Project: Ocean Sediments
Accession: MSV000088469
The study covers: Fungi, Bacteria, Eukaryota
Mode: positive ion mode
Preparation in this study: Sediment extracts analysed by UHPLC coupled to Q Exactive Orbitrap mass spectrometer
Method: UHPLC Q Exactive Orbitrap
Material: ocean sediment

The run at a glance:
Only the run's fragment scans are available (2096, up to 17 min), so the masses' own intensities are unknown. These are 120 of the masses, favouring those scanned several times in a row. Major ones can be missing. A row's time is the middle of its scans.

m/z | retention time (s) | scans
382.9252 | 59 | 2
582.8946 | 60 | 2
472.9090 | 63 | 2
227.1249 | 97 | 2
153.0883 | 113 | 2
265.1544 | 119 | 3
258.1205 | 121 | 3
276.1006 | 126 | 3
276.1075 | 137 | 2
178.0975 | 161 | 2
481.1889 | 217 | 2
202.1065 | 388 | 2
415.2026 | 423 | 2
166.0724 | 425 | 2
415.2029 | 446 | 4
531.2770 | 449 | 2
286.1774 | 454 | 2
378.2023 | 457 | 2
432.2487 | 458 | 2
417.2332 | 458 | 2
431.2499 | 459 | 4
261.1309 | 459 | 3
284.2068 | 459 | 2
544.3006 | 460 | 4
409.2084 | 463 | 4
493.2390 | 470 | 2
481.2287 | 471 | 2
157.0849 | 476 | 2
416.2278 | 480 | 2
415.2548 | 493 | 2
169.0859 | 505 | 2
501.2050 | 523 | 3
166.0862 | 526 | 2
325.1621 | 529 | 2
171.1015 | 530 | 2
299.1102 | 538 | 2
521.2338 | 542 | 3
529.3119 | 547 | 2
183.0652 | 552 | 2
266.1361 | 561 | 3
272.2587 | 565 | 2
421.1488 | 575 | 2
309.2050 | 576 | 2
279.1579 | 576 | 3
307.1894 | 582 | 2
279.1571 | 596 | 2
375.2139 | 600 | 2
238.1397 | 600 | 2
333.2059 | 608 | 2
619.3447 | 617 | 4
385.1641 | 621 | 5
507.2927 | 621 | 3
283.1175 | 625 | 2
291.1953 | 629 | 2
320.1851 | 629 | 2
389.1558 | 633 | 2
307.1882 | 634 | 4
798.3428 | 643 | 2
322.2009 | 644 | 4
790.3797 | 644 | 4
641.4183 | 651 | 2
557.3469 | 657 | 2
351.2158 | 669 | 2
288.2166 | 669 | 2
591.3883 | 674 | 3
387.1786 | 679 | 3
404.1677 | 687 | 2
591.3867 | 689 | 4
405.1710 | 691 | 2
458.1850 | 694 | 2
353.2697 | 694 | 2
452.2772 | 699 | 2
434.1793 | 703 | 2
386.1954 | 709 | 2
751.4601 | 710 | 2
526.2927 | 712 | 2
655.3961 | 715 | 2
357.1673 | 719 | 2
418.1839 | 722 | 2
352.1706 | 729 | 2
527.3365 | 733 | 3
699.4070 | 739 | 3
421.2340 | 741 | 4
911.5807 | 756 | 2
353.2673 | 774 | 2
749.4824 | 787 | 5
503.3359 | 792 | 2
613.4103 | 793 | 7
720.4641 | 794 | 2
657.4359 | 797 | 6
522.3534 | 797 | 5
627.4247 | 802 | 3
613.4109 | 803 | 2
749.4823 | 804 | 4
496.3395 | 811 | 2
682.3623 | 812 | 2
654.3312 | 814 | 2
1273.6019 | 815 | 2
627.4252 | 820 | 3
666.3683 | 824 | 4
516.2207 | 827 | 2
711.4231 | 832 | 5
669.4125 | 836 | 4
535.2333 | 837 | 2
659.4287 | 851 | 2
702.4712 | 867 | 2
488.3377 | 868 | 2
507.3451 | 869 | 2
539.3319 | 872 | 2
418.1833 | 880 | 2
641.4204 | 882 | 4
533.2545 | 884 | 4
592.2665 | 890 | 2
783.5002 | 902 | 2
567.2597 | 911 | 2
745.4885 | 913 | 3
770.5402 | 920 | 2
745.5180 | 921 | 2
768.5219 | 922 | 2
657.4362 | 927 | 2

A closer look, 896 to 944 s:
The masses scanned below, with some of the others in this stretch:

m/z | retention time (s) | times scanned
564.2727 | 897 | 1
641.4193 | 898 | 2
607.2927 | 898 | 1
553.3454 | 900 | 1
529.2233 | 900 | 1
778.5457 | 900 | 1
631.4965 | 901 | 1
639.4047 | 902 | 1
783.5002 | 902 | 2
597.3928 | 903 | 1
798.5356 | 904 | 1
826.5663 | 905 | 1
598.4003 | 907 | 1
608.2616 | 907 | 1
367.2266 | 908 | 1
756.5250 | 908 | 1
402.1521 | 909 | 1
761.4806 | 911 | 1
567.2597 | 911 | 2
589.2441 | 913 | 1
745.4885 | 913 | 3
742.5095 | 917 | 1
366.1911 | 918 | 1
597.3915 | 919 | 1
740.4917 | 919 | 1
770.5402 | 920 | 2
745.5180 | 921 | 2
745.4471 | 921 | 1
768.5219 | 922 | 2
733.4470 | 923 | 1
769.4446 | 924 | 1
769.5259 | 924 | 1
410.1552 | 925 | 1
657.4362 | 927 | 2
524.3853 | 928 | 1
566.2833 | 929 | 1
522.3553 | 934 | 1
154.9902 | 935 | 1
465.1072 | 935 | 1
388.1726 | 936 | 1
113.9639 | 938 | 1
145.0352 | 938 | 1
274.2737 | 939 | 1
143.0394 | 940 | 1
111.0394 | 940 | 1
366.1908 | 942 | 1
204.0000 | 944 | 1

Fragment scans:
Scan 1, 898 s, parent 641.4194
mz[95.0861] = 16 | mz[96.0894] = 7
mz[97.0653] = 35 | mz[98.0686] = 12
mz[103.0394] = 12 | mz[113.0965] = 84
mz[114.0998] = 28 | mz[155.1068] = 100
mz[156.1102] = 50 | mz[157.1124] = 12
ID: Tentative composition C42H57O5+. A better scan would help confirm this.
Annotated peaks:
  155.1068 C9H15O2+
  113.0965 C7H13O+
  103.0394 C4H7O3+
  97.0653 C6H9O+
  95.0861 C7H11+

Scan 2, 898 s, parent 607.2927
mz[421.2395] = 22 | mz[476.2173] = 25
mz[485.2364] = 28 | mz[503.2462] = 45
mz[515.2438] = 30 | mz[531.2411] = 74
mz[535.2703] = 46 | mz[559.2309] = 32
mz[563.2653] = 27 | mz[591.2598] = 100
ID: No confident formula. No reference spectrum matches.

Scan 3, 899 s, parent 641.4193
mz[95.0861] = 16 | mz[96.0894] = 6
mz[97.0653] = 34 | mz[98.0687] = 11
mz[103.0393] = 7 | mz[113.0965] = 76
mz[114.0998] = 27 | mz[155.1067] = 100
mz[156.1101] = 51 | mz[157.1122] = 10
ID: [M+H]+ of C42H56O5; a weak lead is Crassostreaxanthin A acetate, CC(=O)CC1CC(C)C(C)(CC(=O)C(C)=CC=CC(C)=CC=CC=C(C)C=CC=C(C)C#CC2=C(C)CC(OC(C)=O)CC2(C)C)O1 or something close to it. A better scan would help confirm this.
Chance of each structure:
  Crassostreaxanthin A acetate, CC(=O)CC1CC(C)C(C)(CC(=O)C(C)=CC=CC(C)=CC=CC=C(C)C=CC=C(C)C#CC2=C(C)CC(OC(C)=O)CC2(C)C)O1 as [M+H]+ (0.33)
  Fucoxanthin, CC(=O)OC1CC(C)(C)C(=C=CC(C)=CC=CC(C)=CC=CC=C(C)C=CC=C(C)C(=O)CC23OC2(C)CC(O)CC3(C)C)C(C)(O)C1 as [M+H-H2O]+ (0.13)
  none of these (0.54)
Annotated peaks:
  155.1067 C9H15O2+
  113.0965 C7H13O+
  103.0393 C4H7O3+
  97.0653 C6H9O+
  95.0861 C7H11+

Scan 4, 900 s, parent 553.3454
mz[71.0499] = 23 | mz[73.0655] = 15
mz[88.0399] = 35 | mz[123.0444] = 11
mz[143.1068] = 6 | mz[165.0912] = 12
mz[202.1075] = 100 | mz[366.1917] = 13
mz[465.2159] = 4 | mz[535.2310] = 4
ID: By mass alone: 143.1068 C8H15O2+, 123.0444 C7H7O2+, 88.0399 C3H6NO2+. Ranked ion formulas (unconfirmed): C27H50N2NaO8+, score 0.17. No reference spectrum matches.

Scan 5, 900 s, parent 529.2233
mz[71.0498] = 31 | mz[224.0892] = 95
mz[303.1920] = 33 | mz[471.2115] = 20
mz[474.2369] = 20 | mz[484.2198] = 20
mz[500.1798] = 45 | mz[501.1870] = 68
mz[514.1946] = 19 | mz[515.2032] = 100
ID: By mass alone: 71.0498 C4H7O+. No confident formula. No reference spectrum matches.

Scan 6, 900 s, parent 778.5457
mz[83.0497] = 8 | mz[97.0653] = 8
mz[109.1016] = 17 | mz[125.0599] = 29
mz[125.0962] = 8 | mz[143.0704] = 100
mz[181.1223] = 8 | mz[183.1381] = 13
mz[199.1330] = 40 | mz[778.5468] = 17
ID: Tentative composition C44H76NO10+.
Annotated peaks:
  778.5468 precursor
  199.1330 C11H19O3+
  183.1381 C11H19O2+
  181.1223 C11H17O2+
  143.0704 C7H11O3+
  125.0962 C8H13O+
  125.0599 C7H9O2+
  109.1016 C8H13+
  97.0653 C6H9O+
  83.0497 C5H7O+

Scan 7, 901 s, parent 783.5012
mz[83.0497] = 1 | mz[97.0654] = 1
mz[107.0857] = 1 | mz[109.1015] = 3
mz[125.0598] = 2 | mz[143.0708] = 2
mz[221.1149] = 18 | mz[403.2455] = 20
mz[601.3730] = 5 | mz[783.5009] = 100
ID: By mass alone: 143.0708 C7H11O3+, 125.0598 C7H9O2+, 109.1015 C8H13+. No confident formula. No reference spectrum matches.

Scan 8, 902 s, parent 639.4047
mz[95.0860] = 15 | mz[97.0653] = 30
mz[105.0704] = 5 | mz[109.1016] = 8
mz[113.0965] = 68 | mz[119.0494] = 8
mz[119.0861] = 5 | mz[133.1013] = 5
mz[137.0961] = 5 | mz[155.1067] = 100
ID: Ranked ion formulas (unconfirmed): C42H55O5+, score 0.71. The first would be C42H54O5 as [M+H]+. If C42H55O5+: assigned product ions: 155.1067 C9H15O2+, 137.0961 C9H13O+, 133.1013 C10H13+, 119.0861 C9H11+, 119.0494 C8H7O+, 113.0965 C7H13O+, 109.1016 C8H13+, 105.0704 C8H9+, 97.0653 C6H9O+, 95.0860 C7H11+. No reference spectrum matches.

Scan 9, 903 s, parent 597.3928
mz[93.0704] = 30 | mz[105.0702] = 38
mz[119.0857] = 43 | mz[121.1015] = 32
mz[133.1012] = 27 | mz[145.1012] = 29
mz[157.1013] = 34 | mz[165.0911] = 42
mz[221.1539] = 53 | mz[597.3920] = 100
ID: Tentative composition C40H53O4+.
Annotated peaks:
  597.3920 precursor
  221.1539 C14H21O2+
  165.0911 C10H13O2+
  157.1013 C12H13+
  145.1012 C11H13+
  133.1012 C10H13+
  121.1015 C9H13+
  119.0857 C9H11+
  105.0702 C8H9+
  93.0704 C7H9+

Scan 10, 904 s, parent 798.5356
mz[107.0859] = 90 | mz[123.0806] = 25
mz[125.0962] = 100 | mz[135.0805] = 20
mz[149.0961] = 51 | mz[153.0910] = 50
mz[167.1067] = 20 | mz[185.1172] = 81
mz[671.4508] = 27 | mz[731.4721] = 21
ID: [M+NH4]+ of C43H72O12; a weak lead is COC(=O)C(C)C1OC(CC2CC(OC)C(C)C3(O2)OC(C)(C2CCC(C)(C4OC(C5OC(O)(COC(C)=O)C(C)CC5C)CC4C)O2)CC3C)CCC1C or something close to it.
Chance of each structure for C43H72O12 [M+NH4]+:
  COC(=O)C(C)C1OC(CC2CC(OC)C(C)C3(O2)OC(C)(C2CCC(C)(C4OC(C5OC(O)(COC(C)=O)C(C)CC5C)CC4C)O2)CC3C)CCC1C (0.27)
  COC1CC(CC2CCC(C)C(C(C)C(=O)O)O2)OC2(OC(C)(C3CCC(C)(C4OC(C5OC(COC(C)=O)(OC)C(C)CC5C)CC4C)O3)CC2C)C1C (in silico) (0.03)
  none of these (0.70)
Annotated peaks:
  185.1172 C10H17O3+
  167.1067 C10H15O2+
  153.0910 C9H13O2+
  149.0961 C10H13O+
  135.0805 C9H11O+
  125.0962 C8H13O+
  123.0806 C8H11O+
  107.0859 C8H11+

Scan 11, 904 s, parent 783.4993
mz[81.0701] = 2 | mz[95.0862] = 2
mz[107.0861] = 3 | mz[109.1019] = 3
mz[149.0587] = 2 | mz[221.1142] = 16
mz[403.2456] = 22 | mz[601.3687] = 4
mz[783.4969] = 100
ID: By mass alone: 109.1019 C8H13+, 107.0861 C8H11+, 95.0862 C7H11+, 81.0701 C6H9+. No confident formula. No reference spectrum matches.

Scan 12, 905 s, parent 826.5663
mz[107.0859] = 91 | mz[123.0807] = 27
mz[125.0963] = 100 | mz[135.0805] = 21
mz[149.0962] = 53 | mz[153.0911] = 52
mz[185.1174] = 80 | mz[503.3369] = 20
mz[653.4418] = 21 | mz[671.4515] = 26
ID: [M+NH4]+ of C45H76O12; a weak lead is COC1CC(CC2CCC(C)C(C(C)C(=O)O)O2)OC2(OC(C)(C3CCC(C)(C4OC(C5OC(COC(=O)C(C)C)(OC)C(C)CC5C)CC4C)O3)CC2C)C1C or something close to it.
Chance of each structure for C45H76O12 [M+NH4]+:
  COC1CC(CC2CCC(C)C(C(C)C(=O)O)O2)OC2(OC(C)(C3CCC(C)(C4OC(C5OC(COC(=O)C(C)C)(OC)C(C)CC5C)CC4C)O3)CC2C)C1C (0.18)
  COC(=O)C(C)C1OC(CC2CC(OC)C(C)C3(O2)OC(C)(C2CCC(C)(C4OC(C5OC(O)(COC(=O)C(C)C)C(C)CC5C)CC4C)O2)CC3C)CCC1C (in silico) (0.03)
  none of these (0.79)
Annotated peaks:
  503.3369 C30H47O6+
  185.1174 C10H17O3+
  153.0911 C9H13O2+
  149.0962 C10H13O+
  135.0805 C9H11O+
  125.0963 C8H13O+
  123.0807 C8H11O+
  107.0859 C8H11+

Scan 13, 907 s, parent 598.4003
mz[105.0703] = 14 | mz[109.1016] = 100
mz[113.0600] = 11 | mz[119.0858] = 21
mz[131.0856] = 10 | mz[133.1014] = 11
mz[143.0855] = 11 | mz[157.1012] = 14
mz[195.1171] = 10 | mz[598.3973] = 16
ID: By mass alone: 157.1012 C12H13+, 143.0855 C11H11+, 133.1014 C10H13+, 131.0856 C10H11+, 119.0858 C9H11+, 113.0600 C6H9O2+, 109.1016 C8H13+, 105.0703 C8H9+. No confident formula. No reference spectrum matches.

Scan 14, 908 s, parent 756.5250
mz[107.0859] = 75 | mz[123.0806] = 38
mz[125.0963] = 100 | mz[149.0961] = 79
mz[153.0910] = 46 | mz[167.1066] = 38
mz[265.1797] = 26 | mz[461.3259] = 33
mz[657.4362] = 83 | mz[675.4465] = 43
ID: [M+NH4]+ of C41H70O11; a weak lead is COCC1(O)OC(C2CC(C)C(C3(C)CCC(C4(C)CC(C)C5(OC(CC6CCC(C)C(C(C)C(=O)O)O6)CC(OC)C5C)O4)O3)O2)C(C)CC1C or something close to it.
Annotated peaks:
  675.4465 C39H63O9+
  657.4362 C39H61O8+
  461.3259 C28H45O5+
  265.1797 C16H25O3+
  167.1066 C10H15O2+
  153.0910 C9H13O2+
  149.0961 C10H13O+
  125.0963 C8H13O+
  123.0806 C8H11O+
  107.0859 C8H11+

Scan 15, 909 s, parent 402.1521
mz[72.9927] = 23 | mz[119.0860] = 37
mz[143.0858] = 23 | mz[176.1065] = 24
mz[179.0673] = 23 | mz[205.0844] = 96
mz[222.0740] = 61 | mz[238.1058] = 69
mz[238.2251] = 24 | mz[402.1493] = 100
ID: Ion C19H25NNaO7+, likely [M+Na]+ of C19H25NO7; structure open. Another ion of the same compound would help confirm this.
Annotated peaks:
  402.1493 precursor
  238.1058 C10H17NNaO4+
  222.0740 C9H13NNaO4+
  205.0844 C10H14NaO3+
  179.0673 C8H12NaO3+
  176.1065 C11H14NO+
  143.0858 C11H11+
  119.0860 C9H11+
  72.9927 C2HO3+

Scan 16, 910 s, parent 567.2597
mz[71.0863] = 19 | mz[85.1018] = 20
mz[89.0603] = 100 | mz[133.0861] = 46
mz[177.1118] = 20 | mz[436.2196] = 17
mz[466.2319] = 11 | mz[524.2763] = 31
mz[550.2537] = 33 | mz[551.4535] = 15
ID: By mass alone: 133.0861 C6H13O3+, 89.0603 C4H9O2+, 85.1018 C6H13+. No confident formula. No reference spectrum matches.

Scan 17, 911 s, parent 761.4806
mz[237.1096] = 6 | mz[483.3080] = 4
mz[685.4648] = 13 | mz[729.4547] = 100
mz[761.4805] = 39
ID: Comes out with scan 14, and together they fit one molecule, C41H70O11, as [M+NH4]+ there and [M+Na]+ here. Without that clue: [M+Na]+ of C41H70O11; a weak lead is COC1CC(CC2CCC(C)C(C(C)C(=O)O)O2)OC2(OC(C)(C3CCC(C)(C4OC(C5OC(CO)(OC)C(C)CC5C)CC4C)O3)CC2C)C1C or something close to it.
Chance of each structure for C41H70O11 [M+Na]+:
  COC1CC(CC2CCC(C)C(C(C)C(=O)O)O2)OC2(OC(C)(C3CCC(C)(C4OC(C5OC(CO)(OC)C(C)CC5C)CC4C)O3)CC2C)C1C (0.09)
  COC1CC(CC2CCC(C)C(C(C)C(=O)O)O2)OC2(OC(C)(C3CCC(C)(C4OC(C5OC(OC)(OC)C(C)CC5C)CC4C)O3)CC2C)C1C (in silico) (0.04)
  none of these (0.87)
Annotated peaks:
  761.4805 precursor
  729.4547 C40H66NaO10+ (CH4O lost)
  685.4648 C39H66NaO8+ (C2H4O3 lost)
  237.1096 C11H18NaO4+

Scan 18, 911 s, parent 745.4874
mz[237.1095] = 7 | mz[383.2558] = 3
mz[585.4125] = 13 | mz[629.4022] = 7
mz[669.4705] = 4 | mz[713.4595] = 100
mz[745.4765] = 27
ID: Ion C41H70NaO10+, likely [M+Na]+ of C41H70O10; structure open.
Chance of each structure for C41H70O10 [M+Na]+:
  COC1CC(CC2CCC(C)C(C(C)C(=O)O)O2)OC2(OC(C)(C3CCC(C)(C4OC(C5OC(C)(OC)C(C)CC5C)CC4C)O3)CC2C)C1C (in silico) (0.09)
  Nigericin, (28S)-, COC1CC(CC2CCC(C)C(C(C)C(C)=O)O2)OC2(OC(C)(C3CCC(C)(C4OC(C5OC(O)(CO)C(C)CC5C)CC4C)O3)CC2C)C1C (0.07)
  Grisorixin methyl ester, COC(=O)C(C)C1OC(CC2CC(OC)C(C)C3(O2)OC(C)(C2CCC(C)(C4OC(C5OC(C)(O)C(C)CC5C)CC4C)O2)CC3C)CCC1C (0.05)
  COC1CC(CC(O)CCC(C)C=C(C)C(=O)O)OC2(OC(C)(C3CCC(C)(C4OC(C5OC(C)(OC)C(C)CC5C)CC4C)O3)CC2C)C1C (in silico) (0.03)
  none of these (0.76)
Annotated peaks:
  713.4595 C40H66NaO9+ (CH4O lost)
  669.4705 C39H66NaO7+ (C2H4O3 lost)
  629.4022 C35H58NaO8+
  585.4125 C34H58NaO6+
  237.1095 C11H18NaO4+

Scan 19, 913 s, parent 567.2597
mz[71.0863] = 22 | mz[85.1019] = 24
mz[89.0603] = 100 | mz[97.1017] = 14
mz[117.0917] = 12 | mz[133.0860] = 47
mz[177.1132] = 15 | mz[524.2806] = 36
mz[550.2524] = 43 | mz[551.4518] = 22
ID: By mass alone: 133.0860 C6H13O3+, 117.0917 C6H13O2+, 97.1017 C7H13+, 89.0603 C4H9O2+. No confident formula. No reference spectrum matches.

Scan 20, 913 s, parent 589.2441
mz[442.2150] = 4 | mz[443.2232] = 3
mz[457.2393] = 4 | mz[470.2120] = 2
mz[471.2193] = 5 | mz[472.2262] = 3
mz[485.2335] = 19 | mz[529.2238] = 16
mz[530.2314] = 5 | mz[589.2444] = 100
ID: Tentative composition C35H33N4O5+.
Chance of each structure for C35H32N4O5 [M+H]+:
  C=CC1=C(C)c2cc3[nH]c(c(C=CC(=O)O)c3C)c3c4nc(cc5[nH]c(cc1n2)c(C)c5CC)C(C)=C4C(=O)C3C(=O)OC (0.27)
  none of these (0.73)
Annotated peaks:
  589.2444 precursor
  530.2314 C33H30N4O3+•
  529.2238 C33H29N4O3+ (C2H4O2 lost)
  471.2193 C31H27N4O+
  470.2120 C33H28NO2+

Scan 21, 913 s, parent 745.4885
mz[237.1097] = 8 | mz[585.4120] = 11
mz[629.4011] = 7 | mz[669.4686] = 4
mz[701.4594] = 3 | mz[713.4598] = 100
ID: Ion C41H70NaO10+, likely [M+Na]+ of C41H70O10; structure open.
Chance of each structure for C41H70O10 [M+Na]+:
  COC1CC(CC2CCC(C)C(C(C)C(=O)O)O2)OC2(OC(C)(C3CCC(C)(C4OC(C5OC(C)(OC)C(C)CC5C)CC4C)O3)CC2C)C1C (in silico) (0.09)
  Nigericin, (28S)-, COC1CC(CC2CCC(C)C(C(C)C(C)=O)O2)OC2(OC(C)(C3CCC(C)(C4OC(C5OC(O)(CO)C(C)CC5C)CC4C)O3)CC2C)C1C (0.07)
  Grisorixin methyl ester, COC(=O)C(C)C1OC(CC2CC(OC)C(C)C3(O2)OC(C)(C2CCC(C)(C4OC(C5OC(C)(O)C(C)CC5C)CC4C)O2)CC3C)CCC1C (0.05)
  COC1CC(CC(O)CCC(C)C=C(C)C(=O)O)OC2(OC(C)(C3CCC(C)(C4OC(C5OC(C)(OC)C(C)CC5C)CC4C)O3)CC2C)C1C (in silico) (0.03)
  none of these (0.76)
Annotated peaks:
  713.4598 C40H66NaO9+ (CH4O lost)
  585.4120 C34H58NaO6+
  237.1097 C11H18NaO4+

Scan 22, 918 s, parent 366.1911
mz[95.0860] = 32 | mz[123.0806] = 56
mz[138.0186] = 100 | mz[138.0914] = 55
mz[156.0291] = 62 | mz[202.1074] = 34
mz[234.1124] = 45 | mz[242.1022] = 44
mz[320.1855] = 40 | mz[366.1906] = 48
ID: [M+H]+ of C19H27NO6; a weak lead is Harzianic acid, CCCC=CC=CC(O)=C1C(=O)C(CC(O)(C(=O)O)C(C)C)N(C)C1=O or something close to it.
Chance of each structure for C19H27NO6 [M+H]+:
  Harzianic acid, CCCC=CC=CC(O)=C1C(=O)C(CC(O)(C(=O)O)C(C)C)N(C)C1=O (0.27)
  none of these (0.73)
Annotated peaks:
  366.1906 precursor
  320.1855 C18H26NO4+ (CH2O2 lost)
  242.1022 C11H16NO5+
  234.1124 C13H16NO3+
  202.1074 C9H16NO4+
  156.0291 C6H6NO4+
  138.0914 C8H12NO+
  138.0186 C6H4NO3+
  123.0806 C8H11O+
  95.0860 C7H11+

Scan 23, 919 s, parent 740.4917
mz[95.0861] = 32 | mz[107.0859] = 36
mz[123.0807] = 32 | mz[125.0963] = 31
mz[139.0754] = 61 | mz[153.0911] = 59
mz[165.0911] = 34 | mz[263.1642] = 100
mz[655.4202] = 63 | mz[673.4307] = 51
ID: Ion C40H70NO11+, likely [M+NH4]+ of C40H66O11; structure open.
Annotated peaks:
  673.4307 C39H61O9+
  655.4202 C39H59O8+
  263.1642 C16H23O3+
  165.0911 C10H13O2+
  153.0911 C9H13O2+
  139.0754 C8H11O2+
  125.0963 C8H13O+
  123.0807 C8H11O+
  107.0859 C8H11+
  95.0861 C7H11+

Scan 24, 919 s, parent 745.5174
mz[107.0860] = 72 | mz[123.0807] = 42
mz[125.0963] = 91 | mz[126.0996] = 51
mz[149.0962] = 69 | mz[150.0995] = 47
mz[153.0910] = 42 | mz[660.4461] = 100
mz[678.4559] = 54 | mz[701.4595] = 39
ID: By mass alone: 149.0962 C10H13O+, 125.0963 C8H13O+, 123.0807 C8H11O+, 107.0860 C8H11+. No confident formula. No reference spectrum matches.

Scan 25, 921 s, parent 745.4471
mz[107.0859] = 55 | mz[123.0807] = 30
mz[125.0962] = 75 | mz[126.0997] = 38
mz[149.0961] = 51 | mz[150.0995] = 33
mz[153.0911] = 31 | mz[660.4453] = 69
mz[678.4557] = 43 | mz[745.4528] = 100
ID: Comes out with scan 23, and the two masses fit one molecule, C40H66O11, as [M+NH4]+ there and [M+Na]+ here. The ion is then C40H66NaO11+.
Annotated peaks:
  745.4528 precursor
  660.4453 C35H64O11+•
  153.0911 C9H13O2+
  149.0961 C10H13O+
  125.0962 C8H13O+
  123.0807 C8H11O+
  107.0859 C8H11+

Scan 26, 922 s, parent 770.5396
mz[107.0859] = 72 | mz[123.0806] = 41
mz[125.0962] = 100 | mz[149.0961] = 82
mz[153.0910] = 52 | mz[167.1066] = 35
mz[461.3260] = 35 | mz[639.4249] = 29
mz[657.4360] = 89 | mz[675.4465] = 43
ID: Ion C42H76NO11+, likely [M+NH4]+ of C42H72O11; structure open.
Annotated peaks:
  675.4465 C39H63O9+
  657.4360 C39H61O8+
  639.4249 C39H59O7+
  461.3260 C28H45O5+
  167.1066 C10H15O2+
  153.0910 C9H13O2+
  149.0961 C10H13O+
  125.0962 C8H13O+
  123.0806 C8H11O+
  107.0859 C8H11+

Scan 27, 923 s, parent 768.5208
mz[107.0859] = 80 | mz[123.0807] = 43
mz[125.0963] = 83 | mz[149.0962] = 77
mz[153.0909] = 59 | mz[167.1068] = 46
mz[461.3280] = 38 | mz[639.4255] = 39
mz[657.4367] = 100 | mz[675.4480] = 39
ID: By mass alone: 149.0962 C10H13O+, 125.0963 C8H13O+, 123.0807 C8H11O+, 107.0859 C8H11+. No confident formula. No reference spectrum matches.

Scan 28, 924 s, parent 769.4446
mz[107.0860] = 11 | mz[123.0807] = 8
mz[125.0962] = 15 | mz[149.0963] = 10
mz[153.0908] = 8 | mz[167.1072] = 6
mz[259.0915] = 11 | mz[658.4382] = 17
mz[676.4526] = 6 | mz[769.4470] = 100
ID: By mass alone: 167.1072 C10H15O2+, 149.0963 C10H13O+, 125.0962 C8H13O+, 123.0807 C8H11O+, 107.0860 C8H11+. No confident formula. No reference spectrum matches.

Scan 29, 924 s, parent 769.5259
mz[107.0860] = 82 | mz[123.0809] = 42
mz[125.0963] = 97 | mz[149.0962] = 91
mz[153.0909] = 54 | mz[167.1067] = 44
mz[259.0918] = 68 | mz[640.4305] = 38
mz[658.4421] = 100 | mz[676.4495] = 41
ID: By mass alone: 149.0962 C10H13O+, 125.0963 C8H13O+, 123.0809 C8H11O+, 107.0860 C8H11+. No confident formula. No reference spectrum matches.

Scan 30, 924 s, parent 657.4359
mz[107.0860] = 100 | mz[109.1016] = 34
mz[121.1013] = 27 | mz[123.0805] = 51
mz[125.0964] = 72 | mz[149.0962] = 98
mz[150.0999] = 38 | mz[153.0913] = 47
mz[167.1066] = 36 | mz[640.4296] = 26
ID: [M+H]+ of C39H60O8; a weak lead is C=CC=CCCC1OC2CCC3(C)OC4C(O)CC5(C)OC(CCC=C(C)C(C)=CC=O)C(C)CC5OC4CC3OC2CCC1(C)O or something close to it.
Chance of each structure for C39H60O8 [M+H]+:
  C=CC=CCCC1OC2CCC3(C)OC4C(O)CC5(C)OC(CCC=C(C)C(C)=CC=O)C(C)CC5OC4CC3OC2CCC1(C)O (0.18)
  C=CC=CCCC1CC(C)(O)CC2OC3CC4OC5CC(C)C(CCC=C(C)C(C)=CC=O)OC5(C)CC(O)C4OC3(C)CCC2O1 (0.10)
  none of these (0.72)
Annotated peaks:
  167.1066 C10H15O2+
  153.0913 C9H13O2+
  149.0962 C10H13O+
  125.0964 C8H13O+
  123.0805 C8H11O+
  121.1013 C9H13+
  109.1016 C8H13+
  107.0860 C8H11+

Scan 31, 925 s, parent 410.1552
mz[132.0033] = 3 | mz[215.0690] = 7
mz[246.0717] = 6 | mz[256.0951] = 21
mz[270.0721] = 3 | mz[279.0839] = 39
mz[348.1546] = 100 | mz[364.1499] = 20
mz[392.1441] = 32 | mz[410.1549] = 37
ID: Precursor loses CH2O2 to 364.1499. Ranked ion formulas (unconfirmed): C14H30NNaO9P+, score 0.68. The first would be C14H30NO9P as [M+Na]+. If C14H30NNaO9P+: fragments: 392.1441 C14H28NNaO8P+, 364.1499 C13H28NNaO7P+, 348.1546 C13H28NNaO6P+. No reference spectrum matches.

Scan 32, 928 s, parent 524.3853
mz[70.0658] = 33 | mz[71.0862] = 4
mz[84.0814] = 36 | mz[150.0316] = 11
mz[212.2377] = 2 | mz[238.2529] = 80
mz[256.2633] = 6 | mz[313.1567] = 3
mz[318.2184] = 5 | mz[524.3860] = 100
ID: By mass alone: 84.0814 C5H10N+, 71.0862 C5H11+. No confident formula. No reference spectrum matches.

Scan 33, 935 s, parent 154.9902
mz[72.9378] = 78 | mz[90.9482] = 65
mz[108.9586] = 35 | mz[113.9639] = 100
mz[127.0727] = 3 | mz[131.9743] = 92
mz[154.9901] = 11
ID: Reads as inorganic or metal-containing ion.

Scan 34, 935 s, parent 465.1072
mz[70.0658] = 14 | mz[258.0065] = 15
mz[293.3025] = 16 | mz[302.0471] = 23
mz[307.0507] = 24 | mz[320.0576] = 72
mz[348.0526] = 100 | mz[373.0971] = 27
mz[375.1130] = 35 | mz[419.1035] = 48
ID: Probably not a sample metabolite as such: iron adduct ion, FeC18H25N4O7+.

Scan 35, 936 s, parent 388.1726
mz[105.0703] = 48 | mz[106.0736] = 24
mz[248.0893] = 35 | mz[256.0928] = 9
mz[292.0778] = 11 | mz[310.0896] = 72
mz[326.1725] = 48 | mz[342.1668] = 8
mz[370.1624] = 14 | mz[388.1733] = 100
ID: The ion is C19H27NNaO6+.
Annotated peaks:
  388.1733 precursor
  370.1624 C19H25NNaO5+ (H2O lost)
  326.1725 C18H25NNaO3+ (CH2O3 lost)
  248.0893 C11H15NNaO4+
  105.0703 C8H9+

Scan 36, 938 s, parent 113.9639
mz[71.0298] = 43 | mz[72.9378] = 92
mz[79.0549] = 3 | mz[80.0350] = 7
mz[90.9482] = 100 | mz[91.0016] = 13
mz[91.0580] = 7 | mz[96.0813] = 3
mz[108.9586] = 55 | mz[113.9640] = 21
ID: Probably not a sample metabolite as such: iron adduct ion, FeC2H4NO+.

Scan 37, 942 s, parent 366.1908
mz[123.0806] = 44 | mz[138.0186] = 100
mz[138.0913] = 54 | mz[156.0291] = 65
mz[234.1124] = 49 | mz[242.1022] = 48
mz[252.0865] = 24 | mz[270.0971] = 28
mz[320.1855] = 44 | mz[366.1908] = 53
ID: [M+H]+ of C19H27NO6; a weak lead is Harzianic acid, CCCC=CC=CC(O)=C1C(=O)C(CC(O)(C(=O)O)C(C)C)N(C)C1=O or something close to it.
Chance of each structure for C19H27NO6 [M+H]+:
  Harzianic acid, CCCC=CC=CC(O)=C1C(=O)C(CC(O)(C(=O)O)C(C)C)N(C)C1=O (0.27)
  none of these (0.73)
Annotated peaks:
  366.1908 precursor
  320.1855 C18H26NO4+ (CH2O2 lost)
  270.0971 C12H16NO6+ (C7H12 lost)
  252.0865 C12H14NO5+
  242.1022 C11H16NO5+
  234.1124 C13H16NO3+
  156.0291 C6H6NO4+
  138.0913 C8H12NO+
  138.0186 C6H4NO3+
  123.0806 C8H11O+

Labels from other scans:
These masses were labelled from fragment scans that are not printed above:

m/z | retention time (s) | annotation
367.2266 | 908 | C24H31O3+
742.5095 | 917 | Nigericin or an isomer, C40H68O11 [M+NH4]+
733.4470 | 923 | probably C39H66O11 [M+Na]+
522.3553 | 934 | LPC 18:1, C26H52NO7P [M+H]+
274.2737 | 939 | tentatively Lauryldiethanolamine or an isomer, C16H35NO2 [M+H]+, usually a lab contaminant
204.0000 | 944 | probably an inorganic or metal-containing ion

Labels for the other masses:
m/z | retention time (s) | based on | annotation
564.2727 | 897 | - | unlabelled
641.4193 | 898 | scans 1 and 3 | tentatively Crassostreaxanthin A acetate or an isomer, C42H56O5 [M+H]+
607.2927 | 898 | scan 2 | unlabelled
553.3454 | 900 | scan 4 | unlabelled
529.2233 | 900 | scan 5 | unlabelled
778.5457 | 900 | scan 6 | tentatively C44H76NO10+
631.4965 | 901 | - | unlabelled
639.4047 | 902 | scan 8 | unlabelled
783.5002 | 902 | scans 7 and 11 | unlabelled
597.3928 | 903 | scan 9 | tentatively C40H53O4+
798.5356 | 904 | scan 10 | tentatively COC(=O)C(C)C1OC(CC2CC(OC)C(C)C3(O2)OC(C)(C2CCC(C)(C4OC(C5OC(O)(COC(C)=O)C(C)CC5C)CC4C)O2)CC3C)CCC1C or an isomer, C43H72O12 [M+NH4]+
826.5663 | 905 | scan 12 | tentatively COC1CC(CC2CCC(C)C(C(C)C(=O)O)O2)OC2(OC(C)(C3CCC(C)(C4OC(C5OC(COC(=O)C(C)C)(OC)C(C)CC5C)CC4C)O3)CC2C)C1C or an isomer, C45H76O12 [M+NH4]+
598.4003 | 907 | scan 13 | unlabelled
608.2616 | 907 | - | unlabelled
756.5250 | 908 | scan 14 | tentatively COCC1(O)OC(C2CC(C)C(C3(C)CCC(C4(C)CC(C)C5(OC(CC6CCC(C)C(C(C)C(=O)O)O6)CC(OC)C5C)O4)O3)O2)C(C)CC1C or an isomer, C41H70O11 [M+NH4]+
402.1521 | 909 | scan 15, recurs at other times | probably C19H25NO7 [M+Na]+ (perhaps background, or a peak's tail)
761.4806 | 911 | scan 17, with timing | tentatively COC1CC(CC2CCC(C)C(C(C)C(=O)O)O2)OC2(OC(C)(C3CCC(C)(C4OC(C5OC(CO)(OC)C(C)CC5C)CC4C)O3)CC2C)C1C or an isomer, C41H70O11 [M+Na]+, though it may just be [M+Na]+ of the molecule that gives 756.5250 (C41H70O11)
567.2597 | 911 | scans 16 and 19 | unlabelled
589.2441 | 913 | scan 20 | tentatively C35H33N4O5+
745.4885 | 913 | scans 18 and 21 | probably C41H70O10 [M+Na]+
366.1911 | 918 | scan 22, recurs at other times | tentatively Harzianic acid or an isomer, C19H27NO6 [M+H]+ (perhaps background, or a peak's tail)
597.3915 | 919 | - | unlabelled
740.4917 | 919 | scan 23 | probably C40H66O11 [M+NH4]+
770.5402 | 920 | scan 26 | probably C42H72O11 [M+NH4]+
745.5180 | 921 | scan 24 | unlabelled
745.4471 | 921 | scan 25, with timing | probably [M+Na]+ of the molecule that gives 740.4917 (C40H66O11)
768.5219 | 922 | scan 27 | unlabelled
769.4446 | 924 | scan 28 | unlabelled
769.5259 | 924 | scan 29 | unlabelled
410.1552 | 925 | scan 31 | unlabelled
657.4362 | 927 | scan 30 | tentatively C=CC=CCCC1OC2CCC3(C)OC4C(O)CC5(C)OC(CCC=C(C)C(C)=CC=O)C(C)CC5OC4CC3OC2CCC1(C)O or an isomer, C39H60O8 [M+H]+
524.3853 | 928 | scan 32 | unlabelled
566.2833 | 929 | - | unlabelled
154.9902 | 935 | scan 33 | probably an inorganic or metal-containing ion
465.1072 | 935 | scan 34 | probably an iron adduct ion
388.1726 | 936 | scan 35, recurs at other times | C19H27NNaO6+ (perhaps background, or a peak's tail)
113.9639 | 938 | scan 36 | probably an iron adduct ion
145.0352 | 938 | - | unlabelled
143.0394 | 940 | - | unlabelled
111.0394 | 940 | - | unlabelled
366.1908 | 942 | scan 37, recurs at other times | tentatively Harzianic acid or an isomer, C19H27NO6 [M+H]+ (perhaps background, or a peak's tail)

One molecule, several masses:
- At 919 s, 2 masses probably come from one molecule, C40H66O11: 740.4917 [M+NH4]+ and 745.4471 [M+Na]+.